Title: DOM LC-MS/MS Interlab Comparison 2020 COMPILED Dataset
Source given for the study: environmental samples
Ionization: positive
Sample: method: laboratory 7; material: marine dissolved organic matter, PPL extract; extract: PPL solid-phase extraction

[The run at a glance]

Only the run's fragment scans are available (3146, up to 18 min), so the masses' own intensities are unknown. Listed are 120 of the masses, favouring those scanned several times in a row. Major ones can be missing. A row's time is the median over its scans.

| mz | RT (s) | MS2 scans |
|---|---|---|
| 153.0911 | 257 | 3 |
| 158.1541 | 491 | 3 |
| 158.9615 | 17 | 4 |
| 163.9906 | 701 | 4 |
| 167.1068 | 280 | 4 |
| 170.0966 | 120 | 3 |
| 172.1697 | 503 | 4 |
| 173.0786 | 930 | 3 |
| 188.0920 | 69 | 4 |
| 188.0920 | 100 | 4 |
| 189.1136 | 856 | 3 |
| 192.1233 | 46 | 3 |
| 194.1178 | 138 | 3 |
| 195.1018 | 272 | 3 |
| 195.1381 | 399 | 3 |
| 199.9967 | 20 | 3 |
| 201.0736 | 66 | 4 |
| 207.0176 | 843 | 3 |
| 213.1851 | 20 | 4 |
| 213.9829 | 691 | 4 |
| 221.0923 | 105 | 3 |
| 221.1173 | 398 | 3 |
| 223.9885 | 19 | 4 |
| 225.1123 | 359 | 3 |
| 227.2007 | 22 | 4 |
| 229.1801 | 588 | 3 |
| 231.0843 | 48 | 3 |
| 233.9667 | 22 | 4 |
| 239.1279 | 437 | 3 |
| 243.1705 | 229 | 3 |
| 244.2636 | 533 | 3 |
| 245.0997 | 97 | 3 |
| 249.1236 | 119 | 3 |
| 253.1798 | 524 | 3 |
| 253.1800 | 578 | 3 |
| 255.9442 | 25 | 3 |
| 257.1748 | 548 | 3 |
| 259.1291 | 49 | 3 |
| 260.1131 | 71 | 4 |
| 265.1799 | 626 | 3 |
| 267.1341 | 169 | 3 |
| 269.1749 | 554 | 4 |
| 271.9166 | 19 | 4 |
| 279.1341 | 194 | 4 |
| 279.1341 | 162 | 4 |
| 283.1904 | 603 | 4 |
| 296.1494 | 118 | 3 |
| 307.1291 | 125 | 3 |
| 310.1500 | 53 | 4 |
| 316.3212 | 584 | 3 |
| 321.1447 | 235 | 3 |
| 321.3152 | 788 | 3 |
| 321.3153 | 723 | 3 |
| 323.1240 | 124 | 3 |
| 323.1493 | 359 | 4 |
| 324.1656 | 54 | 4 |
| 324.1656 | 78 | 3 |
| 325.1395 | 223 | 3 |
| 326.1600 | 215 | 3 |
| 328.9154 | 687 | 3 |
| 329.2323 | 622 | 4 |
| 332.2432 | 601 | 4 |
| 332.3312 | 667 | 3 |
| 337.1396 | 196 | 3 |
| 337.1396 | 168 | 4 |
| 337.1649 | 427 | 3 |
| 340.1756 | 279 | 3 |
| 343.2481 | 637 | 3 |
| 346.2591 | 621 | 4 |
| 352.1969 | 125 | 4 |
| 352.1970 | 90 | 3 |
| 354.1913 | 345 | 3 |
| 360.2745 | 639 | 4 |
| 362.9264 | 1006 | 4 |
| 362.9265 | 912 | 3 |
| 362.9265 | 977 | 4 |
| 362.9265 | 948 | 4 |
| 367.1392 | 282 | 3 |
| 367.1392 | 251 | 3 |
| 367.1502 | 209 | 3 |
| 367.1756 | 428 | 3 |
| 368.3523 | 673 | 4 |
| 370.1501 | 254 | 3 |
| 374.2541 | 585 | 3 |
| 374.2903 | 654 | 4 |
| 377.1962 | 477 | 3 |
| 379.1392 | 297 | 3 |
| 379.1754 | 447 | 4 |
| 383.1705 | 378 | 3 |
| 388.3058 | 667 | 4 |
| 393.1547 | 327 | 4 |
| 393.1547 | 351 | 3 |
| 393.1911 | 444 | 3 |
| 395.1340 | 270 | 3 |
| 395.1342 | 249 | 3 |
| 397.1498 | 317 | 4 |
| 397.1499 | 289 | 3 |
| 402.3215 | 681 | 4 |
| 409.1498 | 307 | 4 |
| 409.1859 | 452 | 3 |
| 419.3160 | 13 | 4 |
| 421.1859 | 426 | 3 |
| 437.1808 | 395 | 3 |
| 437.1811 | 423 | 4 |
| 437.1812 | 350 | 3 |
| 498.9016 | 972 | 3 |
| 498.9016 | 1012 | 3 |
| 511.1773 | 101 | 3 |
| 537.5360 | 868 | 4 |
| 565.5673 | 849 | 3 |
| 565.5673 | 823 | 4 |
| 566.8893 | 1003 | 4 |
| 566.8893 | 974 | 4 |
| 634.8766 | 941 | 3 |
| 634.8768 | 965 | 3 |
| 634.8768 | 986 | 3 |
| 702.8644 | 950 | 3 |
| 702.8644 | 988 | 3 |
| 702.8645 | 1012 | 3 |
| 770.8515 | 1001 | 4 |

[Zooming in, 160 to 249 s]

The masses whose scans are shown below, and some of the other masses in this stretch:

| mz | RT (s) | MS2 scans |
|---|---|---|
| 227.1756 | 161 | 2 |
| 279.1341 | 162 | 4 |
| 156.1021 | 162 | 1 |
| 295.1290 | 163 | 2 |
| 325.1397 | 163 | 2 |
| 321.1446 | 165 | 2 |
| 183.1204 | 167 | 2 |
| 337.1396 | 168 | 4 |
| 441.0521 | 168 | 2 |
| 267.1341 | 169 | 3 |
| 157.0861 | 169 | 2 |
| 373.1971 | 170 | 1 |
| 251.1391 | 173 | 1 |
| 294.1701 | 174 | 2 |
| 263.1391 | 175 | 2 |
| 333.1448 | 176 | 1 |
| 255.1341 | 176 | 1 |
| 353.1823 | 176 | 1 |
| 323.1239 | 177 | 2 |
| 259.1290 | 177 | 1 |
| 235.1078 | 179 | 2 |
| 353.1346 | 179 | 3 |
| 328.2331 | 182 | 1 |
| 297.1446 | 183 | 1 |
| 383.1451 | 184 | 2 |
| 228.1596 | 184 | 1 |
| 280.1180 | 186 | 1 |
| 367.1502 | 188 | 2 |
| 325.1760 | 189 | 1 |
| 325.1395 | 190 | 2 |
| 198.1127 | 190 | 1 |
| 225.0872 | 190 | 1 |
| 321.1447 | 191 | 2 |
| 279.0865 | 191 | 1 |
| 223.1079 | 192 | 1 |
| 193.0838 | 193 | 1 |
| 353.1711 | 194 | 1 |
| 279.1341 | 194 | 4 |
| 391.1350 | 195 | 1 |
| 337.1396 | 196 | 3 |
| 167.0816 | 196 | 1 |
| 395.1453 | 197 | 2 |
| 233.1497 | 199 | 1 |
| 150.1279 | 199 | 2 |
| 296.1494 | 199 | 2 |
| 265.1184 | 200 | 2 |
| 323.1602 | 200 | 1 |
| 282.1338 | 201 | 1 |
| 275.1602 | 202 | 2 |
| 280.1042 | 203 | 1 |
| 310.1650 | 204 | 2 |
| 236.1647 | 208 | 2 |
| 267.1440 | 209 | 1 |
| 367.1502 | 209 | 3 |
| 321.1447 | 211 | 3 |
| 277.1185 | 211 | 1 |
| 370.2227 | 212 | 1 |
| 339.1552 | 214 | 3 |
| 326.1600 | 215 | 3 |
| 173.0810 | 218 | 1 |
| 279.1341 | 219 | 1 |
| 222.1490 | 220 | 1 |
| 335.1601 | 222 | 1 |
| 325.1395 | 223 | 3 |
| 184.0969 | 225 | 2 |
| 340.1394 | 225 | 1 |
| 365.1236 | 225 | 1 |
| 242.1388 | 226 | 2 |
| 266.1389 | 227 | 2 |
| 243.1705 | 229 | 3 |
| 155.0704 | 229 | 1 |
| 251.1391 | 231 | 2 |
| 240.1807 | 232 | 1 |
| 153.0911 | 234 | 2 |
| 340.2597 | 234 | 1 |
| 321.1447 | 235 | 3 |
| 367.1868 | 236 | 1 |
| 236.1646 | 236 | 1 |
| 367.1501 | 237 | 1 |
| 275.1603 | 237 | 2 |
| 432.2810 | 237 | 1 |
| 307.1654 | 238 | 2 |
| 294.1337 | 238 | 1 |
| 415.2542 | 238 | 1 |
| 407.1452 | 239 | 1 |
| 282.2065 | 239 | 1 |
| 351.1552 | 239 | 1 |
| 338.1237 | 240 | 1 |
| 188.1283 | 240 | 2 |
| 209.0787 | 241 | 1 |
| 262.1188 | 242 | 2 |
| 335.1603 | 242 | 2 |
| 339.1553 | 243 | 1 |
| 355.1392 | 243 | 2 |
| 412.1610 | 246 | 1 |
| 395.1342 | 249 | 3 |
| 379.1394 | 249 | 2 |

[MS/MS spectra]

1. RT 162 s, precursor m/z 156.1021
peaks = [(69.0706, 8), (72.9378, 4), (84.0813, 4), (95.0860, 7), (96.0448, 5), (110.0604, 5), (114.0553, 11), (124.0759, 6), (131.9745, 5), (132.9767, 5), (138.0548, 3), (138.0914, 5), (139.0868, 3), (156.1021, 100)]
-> The ion is C8H14NO2+.
Annotated peaks:
  m/z 156.1021 C8H14NO2+ precursor
  m/z 138.0914 C8H12NO+ loss of H2O
  m/z 124.0759 C7H10NO+ loss of CH4O
  m/z 114.0553 C5H8NO2+ loss of C3H6
  m/z 110.0604 C6H8NO+ loss of C2H6O
  m/z 96.0448 C5H6NO+ loss of C3H8O
  m/z 95.0860 C7H11+ loss of CH3NO2
  m/z 84.0813 C5H10N+ loss of C3H4O2
  m/z 69.0706 C5H9+ loss of C3H5NO2

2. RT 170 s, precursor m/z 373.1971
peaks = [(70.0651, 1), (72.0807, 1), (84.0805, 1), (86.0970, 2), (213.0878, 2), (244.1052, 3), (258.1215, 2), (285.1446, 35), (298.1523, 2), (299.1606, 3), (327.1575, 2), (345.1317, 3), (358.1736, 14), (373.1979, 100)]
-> Ion C17H29N2O7+, likely [M+H]+ of C17H28N2O7; structure open. Likely class: Carboxylic acids and derivatives.
Annotated peaks:
  m/z 373.1979 C17H29N2O7+ precursor
  m/z 299.1606 C14H23N2O5+ loss of C3H6O2
  m/z 285.1446 C13H21N2O5+ loss of C4H8O2
  m/z 213.0878 C9H13N2O4+
  m/z 86.0970 C5H12N+

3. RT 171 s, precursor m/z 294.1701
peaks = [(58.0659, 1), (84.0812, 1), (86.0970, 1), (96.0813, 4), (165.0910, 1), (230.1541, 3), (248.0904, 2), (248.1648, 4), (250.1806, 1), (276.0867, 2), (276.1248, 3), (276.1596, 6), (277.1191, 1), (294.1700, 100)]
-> The ion is C16H24NO4+.
Annotated peaks:
  m/z 294.1700 C16H24NO4+ precursor
  m/z 276.1596 C16H22NO3+ loss of H2O
  m/z 250.1806 C15H24NO2+ loss of CO2
  m/z 248.1648 C15H22NO2+ loss of CH2O2
  m/z 230.1541 C15H20NO+ loss of CH2O2 + H2O
  m/z 165.0910 C10H13O2+
  m/z 96.0813 C6H10N+
  m/z 86.0970 C5H12N+
  m/z 84.0812 C5H10N+
  m/z 58.0659 C3H8N+

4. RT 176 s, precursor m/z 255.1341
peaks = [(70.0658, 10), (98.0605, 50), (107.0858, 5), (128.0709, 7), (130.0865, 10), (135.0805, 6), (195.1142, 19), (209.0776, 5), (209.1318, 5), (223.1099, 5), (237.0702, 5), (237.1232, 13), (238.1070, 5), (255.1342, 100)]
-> The ion is C12H19N2O4+.
Annotated peaks:
  m/z 255.1342 C12H19N2O4+ precursor
  m/z 195.1142 C10H15N2O2+ loss of C2H4O2
  m/z 135.0805 C9H11O+
  m/z 130.0865 C6H12NO2+
  m/z 128.0709 C6H10NO2+
  m/z 107.0858 C8H11+
  m/z 98.0605 C5H8NO+
  m/z 70.0658 C4H8N+

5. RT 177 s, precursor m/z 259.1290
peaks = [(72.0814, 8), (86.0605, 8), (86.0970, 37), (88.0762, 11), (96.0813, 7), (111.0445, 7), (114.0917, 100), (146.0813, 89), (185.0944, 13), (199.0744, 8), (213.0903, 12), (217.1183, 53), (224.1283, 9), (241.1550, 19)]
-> Ion C11H19N2O5+, likely [M+H]+ of C11H18N2O5; structure open.
Annotated peaks:
  m/z 217.1183 C9H17N2O4+ loss of C2H2O
  m/z 146.0813 C6H12NO3+
  m/z 114.0917 C6H12NO+
  m/z 111.0445 C6H7O2+
  m/z 96.0813 C6H10N+
  m/z 88.0762 C4H10NO+
  m/z 86.0970 C5H12N+
  m/z 86.0605 C4H8NO+
  m/z 72.0814 C4H10N+

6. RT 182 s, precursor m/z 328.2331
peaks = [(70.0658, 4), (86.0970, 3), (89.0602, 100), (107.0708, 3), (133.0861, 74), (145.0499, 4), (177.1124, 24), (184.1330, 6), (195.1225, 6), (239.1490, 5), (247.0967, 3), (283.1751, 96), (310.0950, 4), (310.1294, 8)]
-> Ion C14H34NO7+, likely [M+NH4]+ of C14H30O7; structure open.
Annotated peaks:
  m/z 239.1490 C10H23O6+ loss of C4H11NO
  m/z 195.1225 C8H19O5+
  m/z 177.1124 C8H17O4+
  m/z 145.0499 C6H9O4+
  m/z 133.0861 C6H13O3+
  m/z 89.0602 C4H9O2+

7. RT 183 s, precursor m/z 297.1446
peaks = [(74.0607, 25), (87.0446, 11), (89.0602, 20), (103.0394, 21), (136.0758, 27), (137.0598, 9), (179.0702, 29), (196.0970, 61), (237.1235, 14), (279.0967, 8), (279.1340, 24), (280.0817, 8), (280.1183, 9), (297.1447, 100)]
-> Ion C14H21N2O5+, likely [M+H]+ of C14H20N2O5; structure open.
Annotated peaks:
  m/z 297.1447 C14H21N2O5+ precursor
  m/z 280.1183 C14H18NO5+ loss of NH3
  m/z 279.1340 C14H19N2O4+ loss of H2O
  m/z 237.1235 C12H17N2O3+ loss of C2H4O2
  m/z 196.0970 C10H14NO3+
  m/z 179.0702 C10H11O3+
  m/z 137.0598 C8H9O2+
  m/z 136.0758 C8H10NO+
  m/z 103.0394 C4H7O3+
  m/z 89.0602 C4H9O2+
  m/z 87.0446 C4H7O2+
  m/z 74.0607 C3H8NO+
Possible structures for C14H20N2O5 [M+H]+ (probability):
  COC(=O)C(Cc1ccc(O)cc1)NC(=O)C(N)C(C)O (in silico): 0.21
  other: 0.79

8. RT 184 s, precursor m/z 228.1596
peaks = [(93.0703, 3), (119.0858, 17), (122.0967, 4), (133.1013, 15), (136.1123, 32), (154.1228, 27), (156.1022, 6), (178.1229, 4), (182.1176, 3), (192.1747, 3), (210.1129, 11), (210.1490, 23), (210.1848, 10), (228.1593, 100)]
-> Ion C12H22NO3+, likely [M+H]+ of C12H21NO3; structure open.
Annotated peaks:
  m/z 228.1593 C12H22NO3+ precursor
  m/z 210.1490 C12H20NO2+ loss of H2O
  m/z 182.1176 C10H16NO2+ loss of C2H6O
  m/z 178.1229 C11H16NO+
  m/z 156.1022 C8H14NO2+ loss of C4H8O
  m/z 154.1228 C9H16NO+ loss of C3H6O2
  m/z 136.1123 C9H14N+ loss of C3H8O3
  m/z 133.1013 C10H13+
  m/z 122.0967 C8H12N+
  m/z 119.0858 C9H11+
  m/z 93.0703 C7H9+

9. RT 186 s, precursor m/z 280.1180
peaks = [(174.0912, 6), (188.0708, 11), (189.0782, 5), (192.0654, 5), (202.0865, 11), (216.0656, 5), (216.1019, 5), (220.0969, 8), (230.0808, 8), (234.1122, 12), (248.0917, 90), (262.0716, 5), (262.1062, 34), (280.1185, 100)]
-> Elutes with scan 7, and together they fit one molecule, C14H20N2O5, as [M+H]+ there and [M+H-NH3]+ here. That would make the ion C14H18NO5+.
Annotated peaks:
  m/z 280.1185 C14H18NO5+ precursor
  m/z 248.0917 C13H14NO4+ loss of CH4O
  m/z 220.0969 C12H14NO3+ loss of C2H4O2
  m/z 216.1019 C13H14NO2+ loss of CH2O2 + H2O
  m/z 216.0656 C12H10NO3+
  m/z 202.0865 C12H12NO2+ loss of C2H6O3
  m/z 192.0654 C10H10NO3+ loss of C4H8O2
  m/z 188.0708 C11H10NO2+ loss of C3H8O3
  m/z 174.0912 C11H12NO+

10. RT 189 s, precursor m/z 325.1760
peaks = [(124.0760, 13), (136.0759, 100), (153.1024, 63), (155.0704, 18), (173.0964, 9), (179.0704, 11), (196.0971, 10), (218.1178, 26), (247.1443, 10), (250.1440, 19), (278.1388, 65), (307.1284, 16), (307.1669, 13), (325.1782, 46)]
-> The ion is C16H25N2O5+.
Annotated peaks:
  m/z 325.1782 C16H25N2O5+ precursor
  m/z 307.1669 C16H23N2O4+ loss of H2O
  m/z 278.1388 C15H20NO4+ loss of CH5NO
  m/z 250.1440 C14H20NO3+ loss of C2H5NO2
  m/z 247.1443 C14H19N2O2+ loss of C2H6O3
  m/z 218.1178 C13H16NO2+
  m/z 196.0971 C10H14NO3+
  m/z 179.0704 C10H11O3+
  m/z 173.0964 C12H13O+
  m/z 155.0704 C8H11O3+
  m/z 153.1024 C8H13N2O+
  m/z 136.0759 C8H10NO+
  m/z 124.0760 C7H10NO+

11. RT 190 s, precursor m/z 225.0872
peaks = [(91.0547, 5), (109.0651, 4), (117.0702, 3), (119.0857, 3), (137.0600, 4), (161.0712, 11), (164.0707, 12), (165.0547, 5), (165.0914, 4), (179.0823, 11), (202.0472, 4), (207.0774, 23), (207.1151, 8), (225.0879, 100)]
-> Ion C10H13N2O4+, likely [M+H]+ of C10H12N2O4; structure open.
Annotated peaks:
  m/z 225.0879 C10H13N2O4+ precursor
  m/z 207.0774 C10H11N2O3+ loss of H2O
  m/z 179.0823 C9H11N2O2+ loss of CH2O2
  m/z 165.0547 C9H9O3+ loss of CH4N2O
  m/z 164.0707 C9H10NO2+ loss of CH3NO2
  m/z 161.0712 C9H9N2O+ loss of CH2O2 + H2O
  m/z 137.0600 C8H9O2+ loss of C2H4N2O2
  m/z 119.0857 C9H11+
  m/z 117.0702 C9H9+
  m/z 109.0651 C7H9O+
  m/z 91.0547 C7H7+

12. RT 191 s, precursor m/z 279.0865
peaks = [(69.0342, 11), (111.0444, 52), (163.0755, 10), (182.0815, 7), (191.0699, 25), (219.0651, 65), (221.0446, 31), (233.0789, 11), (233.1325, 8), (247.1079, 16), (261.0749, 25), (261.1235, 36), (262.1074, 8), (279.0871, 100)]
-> The ion is C14H15O6+.
Annotated peaks:
  m/z 279.0871 C14H15O6+ precursor
  m/z 221.0446 C11H9O5+ loss of C3H6O
  m/z 219.0651 C12H11O4+ loss of C2H4O2
  m/z 163.0755 C10H11O2+
  m/z 111.0444 C6H7O2+
  m/z 69.0342 C4H5O+

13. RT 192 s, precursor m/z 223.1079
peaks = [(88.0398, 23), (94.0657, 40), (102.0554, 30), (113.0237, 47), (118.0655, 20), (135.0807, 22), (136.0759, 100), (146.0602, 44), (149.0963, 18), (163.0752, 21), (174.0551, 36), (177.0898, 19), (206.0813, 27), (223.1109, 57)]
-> Ion C11H15N2O3+, likely [M+H]+ of C11H14N2O3; structure open.
Annotated peaks:
  m/z 223.1109 C11H15N2O3+ precursor
  m/z 206.0813 C11H12NO3+ loss of NH3
  m/z 174.0551 C10H8NO2+
  m/z 163.0752 C10H11O2+ loss of CH4N2O
  m/z 149.0963 C10H13O+ loss of CH2N2O2
  m/z 146.0602 C9H8NO+ loss of C2H7NO2
  m/z 136.0759 C8H10NO+ loss of C3H5NO2
  m/z 135.0807 C9H11O+ loss of C2H4N2O2
  m/z 118.0655 C8H8N+
  m/z 113.0237 C5H5O3+
  m/z 102.0554 C4H8NO2+
  m/z 94.0657 C6H8N+
  m/z 88.0398 C3H6NO2+
Possible structures for C11H14N2O3 [M+H]+ (probability):
  methyl 2-amino-4-(2-aminophenyl)-4-oxobutanoate, COC(=O)C(N)CC(=O)c1ccccc1N (in silico): 0.14
  methyl kynurenine, CC(N)(CC(=O)c1ccccc1N)C(=O)O: 0.04
  other: 0.82

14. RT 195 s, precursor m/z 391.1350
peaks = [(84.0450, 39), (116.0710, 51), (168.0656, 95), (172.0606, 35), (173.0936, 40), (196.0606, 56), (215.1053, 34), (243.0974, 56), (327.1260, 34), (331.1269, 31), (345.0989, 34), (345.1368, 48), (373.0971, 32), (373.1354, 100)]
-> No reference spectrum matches. No formula scored well. Low-mass fragments fit 168.0656 C8H10NO3+, 116.0710 C5H10NO2+, 84.0450 C4H6NO+.

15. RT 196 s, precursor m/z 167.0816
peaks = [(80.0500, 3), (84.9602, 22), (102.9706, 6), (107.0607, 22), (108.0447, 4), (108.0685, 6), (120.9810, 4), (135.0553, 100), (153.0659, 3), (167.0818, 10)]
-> Ion C8H11N2O2+, likely [M+H]+ of C8H10N2O2; structure open.
Annotated peaks:
  m/z 167.0818 C8H11N2O2+ precursor
  m/z 135.0553 C7H7N2O+ loss of CH4O
  m/z 107.0607 C6H7N2+ loss of C2H4O2

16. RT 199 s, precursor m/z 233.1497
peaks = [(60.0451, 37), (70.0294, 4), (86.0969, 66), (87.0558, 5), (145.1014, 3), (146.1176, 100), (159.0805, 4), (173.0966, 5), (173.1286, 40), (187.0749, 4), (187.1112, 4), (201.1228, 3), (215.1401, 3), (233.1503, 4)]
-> Ion C10H21N2O4+, likely [M+H]+ of C10H20N2O4; structure open.
Annotated peaks:
  m/z 233.1503 C10H21N2O4+ precursor
  m/z 173.1286 C8H17N2O2+ loss of C2H4O2
  m/z 146.1176 C7H16NO2+ loss of C3H5NO2
  m/z 87.0558 C3H7N2O+
  m/z 86.0969 C5H12N+
  m/z 70.0294 C3H4NO+
  m/z 60.0451 C2H6NO+
Possible structures for C10H20N2O4 [M+H]+ (probability):
  CCC(C)C(NC(=O)C(N)CO)C(=O)OC (in silico): 0.12
  other: 0.88

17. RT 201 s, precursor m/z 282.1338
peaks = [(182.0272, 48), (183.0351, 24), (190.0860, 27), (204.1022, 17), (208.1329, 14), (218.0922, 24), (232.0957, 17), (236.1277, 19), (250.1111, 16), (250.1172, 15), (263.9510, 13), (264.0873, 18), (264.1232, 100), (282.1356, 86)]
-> The ion is C14H20NO5+. This scan alone may not settle the call.

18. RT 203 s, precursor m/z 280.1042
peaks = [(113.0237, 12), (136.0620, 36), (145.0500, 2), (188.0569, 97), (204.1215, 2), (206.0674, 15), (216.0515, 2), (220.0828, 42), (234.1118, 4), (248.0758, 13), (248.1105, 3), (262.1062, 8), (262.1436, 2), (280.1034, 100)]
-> Ion C11H14N5O4+, likely [M+H]+ of C11H13N5O4; structure open. Likely class: Carboxylic acids and derivatives.
Annotated peaks:
  m/z 280.1034 C11H14N5O4+ precursor
  m/z 220.0828 C9H10N5O2+ loss of C2H4O2
  m/z 206.0674 C8H8N5O2+ loss of C3H6O2
  m/z 188.0569 C8H6N5O+ loss of C3H8O3
  m/z 136.0620 C5H6N5+
  m/z 113.0237 C5H5O3+
Possible structures for C11H13N5O4 [M+H]+ (probability):
  COC(=O)CC(Nc1ncnc2nc[nH]c12)C(=O)OC (in silico): 0.17
  other: 0.83

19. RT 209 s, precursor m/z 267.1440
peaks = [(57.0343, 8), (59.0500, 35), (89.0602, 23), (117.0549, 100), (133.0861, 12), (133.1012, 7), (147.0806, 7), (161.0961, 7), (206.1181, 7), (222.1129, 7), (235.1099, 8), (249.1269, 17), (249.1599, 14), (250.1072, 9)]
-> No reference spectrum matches. No formula scored well. Low-mass fragments fit 133.0861 C6H13O3+, 117.0549 C5H9O3+, 89.0602 C4H9O2+.

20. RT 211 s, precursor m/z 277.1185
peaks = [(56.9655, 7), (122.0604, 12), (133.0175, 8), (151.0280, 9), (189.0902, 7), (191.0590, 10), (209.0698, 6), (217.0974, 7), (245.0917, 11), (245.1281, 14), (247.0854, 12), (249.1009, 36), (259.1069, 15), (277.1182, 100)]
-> Ion C14H17N2O4+, likely [M+H]+ of C14H16N2O4; structure open.
Annotated peaks:
  m/z 277.1182 C14H17N2O4+ precursor
  m/z 249.1009 C13H15NO4+•
  m/z 247.0854 C13H13NO4+•
  m/z 217.0974 C12H13N2O2+ loss of C2H4O2
  m/z 209.0698 C10H11NO4+•
  m/z 191.0590 C10H9NO3+•
  m/z 122.0604 C7H8NO+
Possible structures (probability):
  Aspartame, COC(=O)C(Cc1ccccc1)NC(=O)C(N)CC(=O)O as [M+H-H2O]+: 0.06
  COC(=O)C1CN(c2ccc(OC)cc2)N=C1C(C)=O as [M+H]+: 0.04
  other: 0.90

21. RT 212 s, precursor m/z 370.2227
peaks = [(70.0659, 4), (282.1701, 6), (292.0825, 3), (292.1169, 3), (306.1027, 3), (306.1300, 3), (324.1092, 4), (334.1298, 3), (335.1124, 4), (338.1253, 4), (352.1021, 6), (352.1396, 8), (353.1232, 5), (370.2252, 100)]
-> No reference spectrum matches. No formula scored well.

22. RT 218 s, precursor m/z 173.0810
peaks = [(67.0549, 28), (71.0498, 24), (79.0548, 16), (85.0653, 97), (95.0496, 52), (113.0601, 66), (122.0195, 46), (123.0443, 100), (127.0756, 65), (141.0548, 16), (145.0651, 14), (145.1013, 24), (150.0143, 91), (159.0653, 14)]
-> Ion C8H13O4+, likely [M+H]+ of C8H12O4; structure open.
Annotated peaks:
  m/z 159.0653 C7H11O4+ loss of CH2
  m/z 141.0548 C7H9O3+ loss of CH4O
  m/z 127.0756 C7H11O2+ loss of CH2O2
  m/z 123.0443 C7H7O2+
  m/z 113.0601 C6H9O2+ loss of C2H4O2
  m/z 95.0496 C6H7O+ loss of C2H6O3
  m/z 85.0653 C5H9O+ loss of C3H4O3
  m/z 79.0548 C6H7+ loss of C2H6O4
  m/z 71.0498 C4H7O+
  m/z 67.0549 C5H7+

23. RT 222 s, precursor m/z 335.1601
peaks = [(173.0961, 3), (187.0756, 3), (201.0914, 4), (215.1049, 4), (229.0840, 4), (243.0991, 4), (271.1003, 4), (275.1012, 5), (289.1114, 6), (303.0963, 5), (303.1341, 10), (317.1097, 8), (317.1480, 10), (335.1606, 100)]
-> Ion formula probably C17H23N2O5+. This scan alone may not settle the call.
Annotated peaks:
  m/z 335.1606 C17H23N2O5+ precursor
  m/z 303.1341 C16H19N2O4+ loss of CH4O
  m/z 243.0991 C10H15N2O5+ loss of C7H8
  m/z 201.0914 C13H13O2+
  m/z 187.0756 C12H11O2+
  m/z 173.0961 C12H13O+

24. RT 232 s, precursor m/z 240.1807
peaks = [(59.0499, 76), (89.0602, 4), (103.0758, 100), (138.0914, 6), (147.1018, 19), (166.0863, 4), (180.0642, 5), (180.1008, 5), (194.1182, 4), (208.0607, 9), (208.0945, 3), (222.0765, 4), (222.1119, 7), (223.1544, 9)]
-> [M+NH4]+ of C10H22O5, probably Tetraglyme, COCCOCCOCCOCCOC. Likely class: Organooxygen compounds.
Annotated peaks:
  m/z 223.1544 C10H23O5+ loss of NH3
  m/z 147.1018 C7H15O3+ (*CCOCCOCCOC)
  m/z 103.0758 C5H11O2+ (*CCOCCOC)
  m/z 59.0499 C3H7O+
Possible structures for C10H22O5 [M+NH4]+ (probability):
  Tetraglyme, COCCOCCOCCOCCOC: 0.90
  other: 0.10

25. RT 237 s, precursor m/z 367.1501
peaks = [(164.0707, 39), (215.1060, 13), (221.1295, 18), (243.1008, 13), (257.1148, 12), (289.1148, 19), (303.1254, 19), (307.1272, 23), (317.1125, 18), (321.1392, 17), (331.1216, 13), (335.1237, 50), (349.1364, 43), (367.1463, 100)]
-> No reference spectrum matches. No formula scored well. Mass differences fit CH4O to 335.1237, C8H13NO5 to 164.0707.

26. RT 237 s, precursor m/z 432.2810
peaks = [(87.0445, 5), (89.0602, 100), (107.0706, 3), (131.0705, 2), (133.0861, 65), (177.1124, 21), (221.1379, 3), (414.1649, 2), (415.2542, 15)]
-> [M+NH4]+ of C18H38O10, probably Nonaethylene glycol, OCCOCCOCCOCCOCCOCCOCCOCCOCCO.
Annotated peaks:
  m/z 415.2542 C18H39O10+ loss of NH3
  m/z 177.1124 C8H17O4+ (*CCOCCOCCOCCO)
  m/z 133.0861 C6H13O3+ (*CCOCCOCCO)
  m/z 89.0602 C4H9O2+ (*CCOCCO)
  m/z 87.0445 C4H7O2+
Possible structures for C18H38O10 [M+NH4]+ (probability):
  Nonaethylene glycol, OCCOCCOCCOCCOCCOCCOCCOCCOCCO: 0.88
  other: 0.12

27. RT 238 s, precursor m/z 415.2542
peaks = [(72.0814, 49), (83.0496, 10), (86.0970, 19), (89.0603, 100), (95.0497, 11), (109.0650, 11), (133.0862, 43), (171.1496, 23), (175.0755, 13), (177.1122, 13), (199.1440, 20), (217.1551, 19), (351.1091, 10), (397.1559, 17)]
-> Comes out with scan 26, and together they fit one molecule, C18H38O10, as [M+NH4]+ there and [M+H]+ here. Going by this scan only: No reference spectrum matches. No formula scored well. Low-mass fragments fit 171.1496 C9H19N2O+, 133.0862 C6H13O3+, 109.0650 C7H9O+, 95.0497 C6H7O+, 89.0603 C4H9O2+, 86.0970 C5H12N+, 83.0496 C5H7O+, 72.0814 C4H10N+.

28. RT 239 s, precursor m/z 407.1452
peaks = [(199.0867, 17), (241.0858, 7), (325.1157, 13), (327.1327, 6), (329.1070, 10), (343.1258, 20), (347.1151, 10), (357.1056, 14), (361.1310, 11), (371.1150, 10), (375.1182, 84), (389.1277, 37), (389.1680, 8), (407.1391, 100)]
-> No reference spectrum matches. No formula scored well.

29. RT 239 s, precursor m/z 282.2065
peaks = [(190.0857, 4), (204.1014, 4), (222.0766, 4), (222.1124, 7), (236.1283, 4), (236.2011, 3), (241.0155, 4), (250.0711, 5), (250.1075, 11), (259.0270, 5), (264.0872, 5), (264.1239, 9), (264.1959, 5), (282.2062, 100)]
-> Ion formula probably C16H28NO3+. This scan alone may not settle the call.

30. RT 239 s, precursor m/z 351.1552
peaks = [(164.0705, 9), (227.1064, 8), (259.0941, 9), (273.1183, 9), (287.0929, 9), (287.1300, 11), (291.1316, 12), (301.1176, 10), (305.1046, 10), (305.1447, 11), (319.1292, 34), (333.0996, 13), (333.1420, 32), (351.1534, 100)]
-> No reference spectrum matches. No formula scored well. Mass differences fit CH4O to 319.1292.

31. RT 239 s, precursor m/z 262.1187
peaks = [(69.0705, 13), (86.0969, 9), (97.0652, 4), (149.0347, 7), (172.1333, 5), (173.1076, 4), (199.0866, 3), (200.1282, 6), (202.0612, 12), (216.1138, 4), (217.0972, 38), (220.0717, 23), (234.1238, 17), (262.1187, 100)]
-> [M+H]+ of C13H15N3O3, probably Imazapyr, CC(C)C1(C)NC(c2ncccc2C(=O)O)=NC1=O. Likely class: Carboxylic acids and derivatives.
Annotated peaks:
  m/z 262.1187 C13H16N3O3+ precursor
  m/z 234.1238 C12H16N3O2+ loss of CO
  m/z 220.0717 C10H10N3O3+ loss of C3H6
  m/z 217.0972 C12H13N2O2+ loss of CH3NO
  m/z 216.1138 C12H14N3O+ loss of CH2O2
  m/z 202.0612 C10H8N3O2+ loss of C3H8O
  m/z 199.0866 C12H11N2O+ loss of CH5NO2
  m/z 173.1076 C11H13N2+ loss of C2H3NO3
  m/z 149.0347 C7H5N2O2+
  m/z 97.0652 C6H9O+
  m/z 86.0969 C5H12N+
  m/z 69.0705 C5H9+
Possible structures for C13H15N3O3 [M+H]+ (probability):
  Imazapyr, CC(C)C1(C)NC(c2ncccc2C(=O)O)=NC1=O: 0.84
  other: 0.16

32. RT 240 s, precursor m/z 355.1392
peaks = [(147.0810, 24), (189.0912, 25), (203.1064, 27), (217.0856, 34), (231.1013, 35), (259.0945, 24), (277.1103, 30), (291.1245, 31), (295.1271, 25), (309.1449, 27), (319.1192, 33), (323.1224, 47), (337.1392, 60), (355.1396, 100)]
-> Ion C17H23O8+, likely [M+H]+ of C17H22O8; structure open. This scan alone may not settle the call.
Annotated peaks:
  m/z 355.1396 C17H23O8+ precursor
  m/z 319.1192 C17H19O6+ loss of 2 H2O
  m/z 291.1245 C16H19O5+ loss of CH2O2 + H2O
  m/z 189.0912 C12H13O2+
  m/z 147.0810 C10H11O+
Possible structures for C17H22O8 [M+H]+ (probability):
  CC(=O)OCC1=C2C(=CC3(C)CCC(O)(O3)C(C)(O)CC2O)OC1=O: 0.24
  other: 0.76

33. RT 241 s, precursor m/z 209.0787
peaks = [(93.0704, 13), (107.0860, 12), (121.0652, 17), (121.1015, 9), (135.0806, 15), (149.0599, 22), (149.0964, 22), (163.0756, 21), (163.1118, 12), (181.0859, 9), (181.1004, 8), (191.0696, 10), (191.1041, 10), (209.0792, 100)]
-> Ion C9H14NaO4+, likely [M+Na]+ of C9H14O4; structure open. Another ion of the same compound would help confirm this.
Annotated peaks:
  m/z 209.0792 C9H14NaO4+ precursor
  m/z 149.0599 C9H9O2+
  m/z 135.0806 C9H11O+
  m/z 121.0652 C8H9O+
  m/z 107.0860 C8H11+
  m/z 93.0704 C7H9+

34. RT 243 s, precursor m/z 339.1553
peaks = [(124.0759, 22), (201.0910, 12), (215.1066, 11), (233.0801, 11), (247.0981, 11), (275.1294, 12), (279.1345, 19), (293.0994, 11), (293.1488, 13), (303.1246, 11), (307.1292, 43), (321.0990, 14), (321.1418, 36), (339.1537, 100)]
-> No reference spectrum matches. No formula scored well. Mass differences fit CH4O to 307.1292, C2H4O2 to 279.1345. Low-mass fragments fit 124.0759 C7H10NO+.

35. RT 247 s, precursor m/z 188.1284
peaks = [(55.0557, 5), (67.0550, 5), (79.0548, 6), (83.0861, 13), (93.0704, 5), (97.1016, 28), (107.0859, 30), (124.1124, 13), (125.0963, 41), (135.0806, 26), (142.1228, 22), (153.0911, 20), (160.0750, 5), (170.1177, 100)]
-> [M+H]+ of C9H17NO3; best candidate, uncertain: 9-amino-9-oxononanoic acid, NC(=O)CCCCCCCC(=O)O. Likely class: Fatty Acyls.
Annotated peaks:
  m/z 170.1177 C9H16NO2+ loss of H2O
  m/z 153.0911 C9H13O2+ loss of H2O + NH3
  m/z 142.1228 C8H16NO+ loss of CH2O2
  m/z 135.0806 C9H11O+ loss of 2 H2O + NH3
  m/z 125.0963 C8H13O+ loss of CH5NO2
  m/z 124.1124 C8H14N+ loss of CH2O2 + H2O
  m/z 107.0859 C8H11+
  m/z 97.1016 C7H13+ loss of C2H5NO3
  m/z 93.0704 C7H9+
  m/z 83.0861 C6H11+
  m/z 79.0548 C6H7+
  m/z 67.0550 C5H7+
Possible structures for C9H17NO3 [M+H]+ (probability):
  9-amino-9-oxononanoic acid, NC(=O)CCCCCCCC(=O)O: 0.52
  8-amino-7-oxononanoic acid, CC(N)C(=O)CCCCCC(=O)O: 0.07
  8-amino-2-methyl-8-oxooctanoic acid, CC(CCCCCC(N)=O)C(=O)O: 0.05
  other: 0.36

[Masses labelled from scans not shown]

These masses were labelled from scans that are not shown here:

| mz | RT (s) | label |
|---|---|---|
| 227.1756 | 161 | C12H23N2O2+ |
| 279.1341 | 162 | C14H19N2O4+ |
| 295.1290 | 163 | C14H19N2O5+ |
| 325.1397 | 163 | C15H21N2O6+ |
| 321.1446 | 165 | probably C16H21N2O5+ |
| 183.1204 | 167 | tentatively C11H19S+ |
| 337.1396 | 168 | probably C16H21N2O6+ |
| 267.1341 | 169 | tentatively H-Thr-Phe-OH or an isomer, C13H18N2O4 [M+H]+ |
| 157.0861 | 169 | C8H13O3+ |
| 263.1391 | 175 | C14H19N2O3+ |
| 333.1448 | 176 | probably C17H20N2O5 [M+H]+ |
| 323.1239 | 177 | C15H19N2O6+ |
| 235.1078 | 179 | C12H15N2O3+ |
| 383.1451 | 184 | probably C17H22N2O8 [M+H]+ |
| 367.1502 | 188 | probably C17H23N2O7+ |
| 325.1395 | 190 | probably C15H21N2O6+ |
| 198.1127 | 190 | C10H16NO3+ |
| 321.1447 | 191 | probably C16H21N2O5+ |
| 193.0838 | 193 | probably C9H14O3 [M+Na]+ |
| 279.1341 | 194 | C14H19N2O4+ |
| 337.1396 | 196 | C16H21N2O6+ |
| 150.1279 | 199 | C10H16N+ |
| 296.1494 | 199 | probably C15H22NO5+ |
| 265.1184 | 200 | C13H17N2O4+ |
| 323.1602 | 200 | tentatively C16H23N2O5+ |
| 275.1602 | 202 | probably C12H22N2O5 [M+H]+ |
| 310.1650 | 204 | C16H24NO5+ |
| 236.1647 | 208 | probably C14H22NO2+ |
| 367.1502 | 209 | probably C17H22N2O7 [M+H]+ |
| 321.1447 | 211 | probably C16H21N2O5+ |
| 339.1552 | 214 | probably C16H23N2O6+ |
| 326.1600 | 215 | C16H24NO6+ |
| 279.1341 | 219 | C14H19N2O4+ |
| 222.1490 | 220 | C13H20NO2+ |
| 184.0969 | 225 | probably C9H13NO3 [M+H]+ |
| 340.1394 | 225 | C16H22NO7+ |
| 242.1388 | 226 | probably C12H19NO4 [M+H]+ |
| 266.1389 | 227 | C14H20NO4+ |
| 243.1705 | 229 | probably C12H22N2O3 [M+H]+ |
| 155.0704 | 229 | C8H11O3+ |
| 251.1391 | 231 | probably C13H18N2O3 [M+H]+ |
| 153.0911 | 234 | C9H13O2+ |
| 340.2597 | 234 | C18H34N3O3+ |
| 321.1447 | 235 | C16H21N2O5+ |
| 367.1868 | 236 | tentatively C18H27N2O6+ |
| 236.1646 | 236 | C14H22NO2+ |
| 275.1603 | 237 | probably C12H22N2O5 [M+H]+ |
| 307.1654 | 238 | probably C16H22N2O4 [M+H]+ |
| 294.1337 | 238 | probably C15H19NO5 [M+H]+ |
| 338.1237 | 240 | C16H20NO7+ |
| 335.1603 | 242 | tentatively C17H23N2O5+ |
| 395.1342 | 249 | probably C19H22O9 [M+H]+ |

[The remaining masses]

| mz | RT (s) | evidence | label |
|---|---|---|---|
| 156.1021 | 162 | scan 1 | C8H14NO2+ |
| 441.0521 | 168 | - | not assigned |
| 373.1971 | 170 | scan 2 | probably C17H28N2O7 [M+H]+ |
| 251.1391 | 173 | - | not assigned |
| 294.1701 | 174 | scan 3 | C16H24NO4+ |
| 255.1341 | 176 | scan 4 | C12H19N2O4+ |
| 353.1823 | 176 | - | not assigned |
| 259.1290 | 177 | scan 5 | probably C11H18N2O5 [M+H]+ |
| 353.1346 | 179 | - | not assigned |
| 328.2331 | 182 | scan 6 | probably C14H30O7 [M+NH4]+ |
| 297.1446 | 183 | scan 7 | probably C14H20N2O5 [M+H]+ |
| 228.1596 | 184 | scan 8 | probably C12H21NO3 [M+H]+ |
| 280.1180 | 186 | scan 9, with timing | probably [M+H-NH3]+ of the molecule that gives 297.1446 (C14H20N2O5) |
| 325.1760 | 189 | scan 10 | C16H25N2O5+ |
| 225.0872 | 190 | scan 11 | probably C10H12N2O4 [M+H]+ |
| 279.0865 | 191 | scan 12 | C14H15O6+ |
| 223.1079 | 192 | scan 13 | probably C11H14N2O3 [M+H]+ |
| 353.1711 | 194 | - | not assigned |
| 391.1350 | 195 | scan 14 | not assigned |
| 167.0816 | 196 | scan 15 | probably C8H10N2O2 [M+H]+ |
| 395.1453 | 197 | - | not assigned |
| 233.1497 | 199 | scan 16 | probably C10H20N2O4 [M+H]+ |
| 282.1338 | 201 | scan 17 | probably C14H20NO5+ |
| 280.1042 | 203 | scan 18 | probably C11H13N5O4 [M+H]+ |
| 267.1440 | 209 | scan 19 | not assigned |
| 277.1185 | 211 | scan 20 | probably C14H16N2O4 [M+H]+ |
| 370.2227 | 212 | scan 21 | not assigned |
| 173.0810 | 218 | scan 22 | probably C8H12O4 [M+H]+ |
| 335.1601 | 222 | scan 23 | tentatively C17H23N2O5+ |
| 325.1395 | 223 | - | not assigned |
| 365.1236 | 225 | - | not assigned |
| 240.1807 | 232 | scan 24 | likely Tetraglyme, C10H22O5 [M+NH4]+, usually a lab contaminant |
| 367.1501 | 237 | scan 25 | not assigned |
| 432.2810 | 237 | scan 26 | likely Nonaethylene glycol, C18H38O10 [M+NH4]+, usually a lab contaminant |
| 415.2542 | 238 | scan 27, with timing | probably [M+H]+ of the molecule that gives 432.2810 (likely Nonaethylene glycol), usually a lab contaminant |
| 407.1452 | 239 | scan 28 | not assigned |
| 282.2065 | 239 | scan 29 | tentatively C16H28NO3+ |
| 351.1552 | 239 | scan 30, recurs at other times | not assigned (perhaps background, or a peak's tail) |
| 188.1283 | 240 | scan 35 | tentatively 9-amino-9-oxononanoic acid, C9H17NO3 [M+H]+ |
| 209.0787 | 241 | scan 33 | probably C9H14O4 [M+Na]+ |
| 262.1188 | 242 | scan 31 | likely Imazapyr, C13H15N3O3 [M+H]+ |
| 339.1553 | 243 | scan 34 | not assigned |
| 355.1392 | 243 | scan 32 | probably C17H22O8 [M+H]+ |
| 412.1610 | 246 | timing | probably [M+NH4]+ of the molecule that gives 395.1342 (C19H22O9) |
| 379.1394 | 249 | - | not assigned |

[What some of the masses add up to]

- At 183 s, 2 masses probably come from one molecule, C14H20N2O5: 297.1446 [M+H]+ and 280.1180 [M+H-NH3]+.
- At 237 s, 2 masses probably come from one molecule, likely Nonaethylene glycol (C18H38O10), usually a lab contaminant: 432.2810 [M+NH4]+ and 415.2542 [M+H]+.
- At 249 s, 2 masses probably come from one molecule, C19H22O9: 395.1342 [M+H]+ and 412.1610 [M+NH4]+.